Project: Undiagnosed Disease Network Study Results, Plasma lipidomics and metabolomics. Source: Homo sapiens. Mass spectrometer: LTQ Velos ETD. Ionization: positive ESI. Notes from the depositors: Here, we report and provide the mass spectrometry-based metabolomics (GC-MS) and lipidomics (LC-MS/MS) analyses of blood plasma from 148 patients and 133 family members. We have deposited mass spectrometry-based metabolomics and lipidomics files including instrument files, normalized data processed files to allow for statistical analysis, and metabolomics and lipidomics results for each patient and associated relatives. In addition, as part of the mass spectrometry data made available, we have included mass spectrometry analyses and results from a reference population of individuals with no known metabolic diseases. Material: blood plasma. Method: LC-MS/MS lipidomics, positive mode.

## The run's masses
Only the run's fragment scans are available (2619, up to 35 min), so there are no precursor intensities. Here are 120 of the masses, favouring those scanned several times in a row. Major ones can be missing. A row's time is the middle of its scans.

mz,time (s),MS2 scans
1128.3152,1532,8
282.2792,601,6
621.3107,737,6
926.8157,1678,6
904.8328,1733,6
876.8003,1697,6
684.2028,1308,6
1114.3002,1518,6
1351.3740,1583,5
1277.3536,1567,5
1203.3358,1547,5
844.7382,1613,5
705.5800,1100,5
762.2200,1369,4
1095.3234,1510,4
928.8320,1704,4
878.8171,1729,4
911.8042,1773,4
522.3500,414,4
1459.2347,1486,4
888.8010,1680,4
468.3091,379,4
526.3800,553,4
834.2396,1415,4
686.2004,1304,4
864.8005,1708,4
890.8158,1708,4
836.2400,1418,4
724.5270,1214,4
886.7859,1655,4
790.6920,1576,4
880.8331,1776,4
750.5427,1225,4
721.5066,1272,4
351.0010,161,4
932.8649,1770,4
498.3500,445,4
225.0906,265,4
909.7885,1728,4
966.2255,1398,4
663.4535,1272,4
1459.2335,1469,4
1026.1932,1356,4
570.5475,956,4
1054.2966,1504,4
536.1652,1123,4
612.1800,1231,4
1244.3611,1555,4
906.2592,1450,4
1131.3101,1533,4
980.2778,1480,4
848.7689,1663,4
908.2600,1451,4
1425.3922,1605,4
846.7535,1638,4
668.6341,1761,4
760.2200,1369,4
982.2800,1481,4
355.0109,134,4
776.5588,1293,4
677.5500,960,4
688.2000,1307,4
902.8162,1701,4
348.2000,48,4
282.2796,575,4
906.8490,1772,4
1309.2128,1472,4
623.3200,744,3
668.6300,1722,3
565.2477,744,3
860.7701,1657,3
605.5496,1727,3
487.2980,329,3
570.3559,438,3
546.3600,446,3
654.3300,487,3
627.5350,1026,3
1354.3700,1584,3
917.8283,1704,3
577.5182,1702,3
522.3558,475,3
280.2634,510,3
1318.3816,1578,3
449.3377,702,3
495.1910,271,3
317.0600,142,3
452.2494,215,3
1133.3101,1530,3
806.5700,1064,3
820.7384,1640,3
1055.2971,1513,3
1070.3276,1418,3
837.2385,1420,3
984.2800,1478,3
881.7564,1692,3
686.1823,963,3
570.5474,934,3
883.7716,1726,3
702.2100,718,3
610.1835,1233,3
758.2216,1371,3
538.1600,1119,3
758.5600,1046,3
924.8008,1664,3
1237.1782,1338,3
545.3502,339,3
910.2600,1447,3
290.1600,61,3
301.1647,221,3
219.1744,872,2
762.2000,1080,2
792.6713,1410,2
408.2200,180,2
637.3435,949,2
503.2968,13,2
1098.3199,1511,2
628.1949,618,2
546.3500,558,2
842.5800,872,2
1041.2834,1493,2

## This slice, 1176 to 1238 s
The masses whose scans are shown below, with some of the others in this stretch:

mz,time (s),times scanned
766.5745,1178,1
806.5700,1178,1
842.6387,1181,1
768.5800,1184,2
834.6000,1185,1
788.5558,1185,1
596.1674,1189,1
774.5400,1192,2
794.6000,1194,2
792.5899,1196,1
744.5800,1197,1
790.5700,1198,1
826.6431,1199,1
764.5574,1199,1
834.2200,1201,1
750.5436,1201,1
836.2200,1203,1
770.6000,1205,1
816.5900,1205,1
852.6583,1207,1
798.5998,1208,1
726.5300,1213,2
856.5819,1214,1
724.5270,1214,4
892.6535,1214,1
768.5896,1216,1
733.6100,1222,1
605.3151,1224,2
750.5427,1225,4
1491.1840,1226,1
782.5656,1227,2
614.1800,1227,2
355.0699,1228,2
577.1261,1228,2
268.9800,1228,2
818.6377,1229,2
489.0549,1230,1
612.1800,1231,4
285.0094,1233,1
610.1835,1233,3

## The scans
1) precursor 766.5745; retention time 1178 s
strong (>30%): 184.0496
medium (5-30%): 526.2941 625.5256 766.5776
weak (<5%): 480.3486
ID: Ion formula probably C44H81NO7P+. (p = 0.85). Class: Glycerophospholipids. This scan alone may not settle the call.
Peak formulas, by exact mass: 526.2941 C27H45NO7P+; 766.5776 precursor

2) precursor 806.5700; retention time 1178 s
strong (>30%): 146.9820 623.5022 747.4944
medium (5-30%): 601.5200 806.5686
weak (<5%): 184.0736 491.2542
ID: Probably PC 36:3, C44H82NO8P, as [M+Na]+. (p = 0.83).
Peak formulas, by exact mass: 146.9820 C2H5NaO4P+; 747.4944 C41H73NaO8P+; 806.5686 precursor

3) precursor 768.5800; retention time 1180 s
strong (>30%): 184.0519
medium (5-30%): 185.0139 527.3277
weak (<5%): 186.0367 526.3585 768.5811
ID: Ion formula probably C44H81NO7P+. What was isolated is the M+2 isotope of that ion. (p = 0.54)

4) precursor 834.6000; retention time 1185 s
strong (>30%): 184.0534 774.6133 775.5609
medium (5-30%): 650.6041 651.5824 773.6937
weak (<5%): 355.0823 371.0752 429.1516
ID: Likely formula C48H84NO8P ([M+H]+, ion C48H85NO8P+). This scan alone may not settle the call. (p = 0.70).
Peak formulas, by exact mass: 651.5824 C41H80O3P+; 775.5609 C46H80O7P+

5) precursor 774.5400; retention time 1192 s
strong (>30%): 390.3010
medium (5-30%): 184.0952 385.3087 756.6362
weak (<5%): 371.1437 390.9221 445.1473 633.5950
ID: Ion formula probably C45H77NO7P+. This scan alone may not settle the call. (p = 0.56).
Peak formulas, by exact mass: 385.3087 C26H41O2+; 390.3010 C24H40NO3+

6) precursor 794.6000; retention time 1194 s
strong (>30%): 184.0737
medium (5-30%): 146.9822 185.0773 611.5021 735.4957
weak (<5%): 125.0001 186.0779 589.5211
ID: Ion formula probably C46H85NO7P+. (p = 0.63). Class: Glycerophospholipids.
Peak formulas, by exact mass: 184.0737 C5H15NO4P+; 589.5211 C38H69O4+

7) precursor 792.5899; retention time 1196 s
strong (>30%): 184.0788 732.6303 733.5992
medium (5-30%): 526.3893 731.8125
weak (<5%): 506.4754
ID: Ion formula probably C46H83NO7P+. Some main peaks are unassigned, so the spectrum may be mixed.

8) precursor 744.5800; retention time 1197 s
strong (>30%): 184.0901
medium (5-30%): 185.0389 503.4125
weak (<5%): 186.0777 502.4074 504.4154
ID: Ion formula probably C42H81NO7P+. What was isolated is the M+2 isotope of that ion.

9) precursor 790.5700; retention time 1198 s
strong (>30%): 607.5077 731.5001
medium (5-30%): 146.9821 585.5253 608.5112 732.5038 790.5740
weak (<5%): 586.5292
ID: Likely formula C44H82NO7P ([M+Na]+, ion C44H82NNaO7P+). (p = 0.73). Class: Glycerophospholipids.
Peak formulas, by exact mass: 146.9821 C2H5NaO4P+; 585.5253 C39H69O3+; 731.5001 C41H73NaO7P+; 790.5740 precursor

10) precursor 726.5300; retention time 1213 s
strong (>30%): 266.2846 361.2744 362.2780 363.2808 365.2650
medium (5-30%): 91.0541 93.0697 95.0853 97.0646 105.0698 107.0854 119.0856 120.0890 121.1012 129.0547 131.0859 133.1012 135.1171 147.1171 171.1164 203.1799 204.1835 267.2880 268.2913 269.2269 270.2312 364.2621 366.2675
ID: Small ions: 171.1164 C13H15+, 147.1171 C11H15+, 135.1171 C10H15+, 133.1012 C10H13+, 131.0859 C10H11+, 129.0547 C6H9O3+, 121.1012 C9H13+, 119.0856 C9H11+, 107.0854 C8H11+, 105.0698 C8H9+, 95.0853 C7H11+, 93.0697 C7H9+, 91.0541 C7H7+. No confident formula. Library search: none.

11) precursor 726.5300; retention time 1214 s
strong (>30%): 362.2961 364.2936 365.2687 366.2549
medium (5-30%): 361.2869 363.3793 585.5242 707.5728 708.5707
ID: A weak lead: PE 36:3, C41H76NO8P, [M+H-H2O]+. What was isolated is the M+2 isotope of that ion. (p = 0.52)

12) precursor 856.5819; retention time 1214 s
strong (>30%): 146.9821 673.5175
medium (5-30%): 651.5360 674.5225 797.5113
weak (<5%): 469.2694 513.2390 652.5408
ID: A weak lead: PC 40:6, C48H84NO8P, [M+Na]+. (p = 0.61).
Peak formulas, by exact mass: 146.9821 C2H5NaO4P+; 513.2390 C27H39NaO6P+; 797.5113 C45H75NaO8P+

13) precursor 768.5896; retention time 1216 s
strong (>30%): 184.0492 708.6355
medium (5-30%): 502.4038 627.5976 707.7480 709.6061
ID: Ion formula probably C44H83NO7P+. (p = 0.70).
Peak formulas, by exact mass: 502.4038 C28H57NO4P+

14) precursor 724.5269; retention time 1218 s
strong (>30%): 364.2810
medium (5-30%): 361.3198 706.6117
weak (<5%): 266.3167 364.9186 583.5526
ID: Ion formula probably C41H75NO7P+. This scan alone may not settle the call.

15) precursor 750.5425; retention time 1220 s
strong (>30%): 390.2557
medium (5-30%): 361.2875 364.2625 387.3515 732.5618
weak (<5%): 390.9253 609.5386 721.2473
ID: Ion formula C43H77NO7P+; adduct and structure open. (p = 0.93). Class: Glycerophospholipids. This scan alone may not settle the call.
Peak formulas, by exact mass: 609.5386 C38H74O3P+

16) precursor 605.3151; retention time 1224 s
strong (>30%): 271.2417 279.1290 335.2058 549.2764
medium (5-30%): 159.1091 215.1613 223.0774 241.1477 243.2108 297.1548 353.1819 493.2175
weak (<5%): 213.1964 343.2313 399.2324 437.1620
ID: [M+H]+ of C33H50O6P2, probably Bis (2,4-di-tert-butylphenyl) pentaerythritol diphosphite, CC(C)(C)c1ccc(OP2OCC3(CO2)COP(Oc2ccc(C(C)(C)C)cc2C(C)(C)C)OC3)c(C(C)(C)C)c1. (p = 0.73). Class: Benzene and substituted derivatives. This scan alone may not settle the call.
Structure candidates for C33H50O6P2 [M+H]+, most likely first: Bis (2,4-di-tert-butylphenyl) pentaerythritol diphosphite, CC(C)(C)c1ccc(OP2OCC3(CO2)COP(Oc2ccc(C(C)(C)C)cc2C(C)(C)C)OC3)c(C(C)(C)C)c1 0.73; not listed 0.27
Peak formulas, by exact mass: 243.2108 C18H27+; 271.2417 C20H31+

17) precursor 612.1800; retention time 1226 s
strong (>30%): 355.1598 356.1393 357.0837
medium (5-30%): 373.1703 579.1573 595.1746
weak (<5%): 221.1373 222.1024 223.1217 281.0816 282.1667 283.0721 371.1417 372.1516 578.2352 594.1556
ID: Reads as siloxane background ion. This scan alone may not settle the call. (p = 0.87)

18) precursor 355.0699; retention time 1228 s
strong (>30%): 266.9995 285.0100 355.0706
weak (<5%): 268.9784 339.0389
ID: Reads as siloxane background ion. (p = 0.95)

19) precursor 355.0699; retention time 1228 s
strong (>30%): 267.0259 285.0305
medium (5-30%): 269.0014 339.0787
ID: Reads as siloxane background ion. This scan alone may not settle the call. (p = 0.93)

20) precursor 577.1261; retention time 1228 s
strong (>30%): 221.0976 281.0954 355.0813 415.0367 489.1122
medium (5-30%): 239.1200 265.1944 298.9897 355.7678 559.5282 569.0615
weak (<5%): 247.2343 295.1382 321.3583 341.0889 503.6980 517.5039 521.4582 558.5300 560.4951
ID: Reads as siloxane background ion. This scan alone may not settle the call. (p = 0.93)

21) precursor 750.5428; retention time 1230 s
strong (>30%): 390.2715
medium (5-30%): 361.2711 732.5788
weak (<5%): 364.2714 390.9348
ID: Ion formula C43H77NO7P+; adduct and structure open. This scan alone may not settle the call.

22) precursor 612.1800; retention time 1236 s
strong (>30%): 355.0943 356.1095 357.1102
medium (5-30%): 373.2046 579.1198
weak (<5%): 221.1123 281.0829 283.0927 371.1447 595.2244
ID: Reads as siloxane background ion. This scan alone may not settle the call. (p = 0.93)

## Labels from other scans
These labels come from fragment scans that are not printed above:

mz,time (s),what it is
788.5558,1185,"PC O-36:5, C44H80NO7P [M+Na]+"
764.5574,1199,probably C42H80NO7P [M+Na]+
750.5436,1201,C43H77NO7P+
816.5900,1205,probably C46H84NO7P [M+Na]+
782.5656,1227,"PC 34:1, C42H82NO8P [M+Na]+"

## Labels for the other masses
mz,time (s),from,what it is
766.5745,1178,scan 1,tentatively C44H81NO7P+
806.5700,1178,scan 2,"likely PC 36:3, C44H82NO8P [M+Na]+"
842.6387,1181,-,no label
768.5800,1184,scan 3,perhaps an isotope peak of C44H81NO7P+
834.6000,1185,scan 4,probably C48H84NO8P [M+H]+
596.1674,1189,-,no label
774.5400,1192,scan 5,tentatively C45H77NO7P+
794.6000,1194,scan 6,tentatively C46H85NO7P+
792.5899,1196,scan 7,tentatively C46H83NO7P+ (the spectrum may be mixed)
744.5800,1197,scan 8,perhaps an isotope peak of C42H81NO7P+
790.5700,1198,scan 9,probably C44H82NO7P [M+Na]+
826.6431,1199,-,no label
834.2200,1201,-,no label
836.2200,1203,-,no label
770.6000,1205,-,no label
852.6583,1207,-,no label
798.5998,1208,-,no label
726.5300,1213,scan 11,perhaps an isotope peak of C41H75NO7P+
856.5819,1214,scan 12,"tentatively PC 40:6, C48H84NO8P [M+Na]+"
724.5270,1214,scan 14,tentatively C41H75NO7P+
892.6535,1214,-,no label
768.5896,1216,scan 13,tentatively C44H83NO7P+
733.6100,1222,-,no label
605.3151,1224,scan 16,"likely Bis (2,4-di-tert-butylphenyl) pentaerythritol diphosphite, C33H50O6P2 [M+H]+, usually a lab contaminant"
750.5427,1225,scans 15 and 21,probably C43H77NO7P+
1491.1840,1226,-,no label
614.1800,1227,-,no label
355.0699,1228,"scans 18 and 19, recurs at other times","probably a siloxane background ion (perhaps background, or a peak's tail)"
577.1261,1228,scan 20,probably a siloxane background ion
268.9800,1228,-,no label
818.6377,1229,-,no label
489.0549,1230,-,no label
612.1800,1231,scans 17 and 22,probably a siloxane background ion
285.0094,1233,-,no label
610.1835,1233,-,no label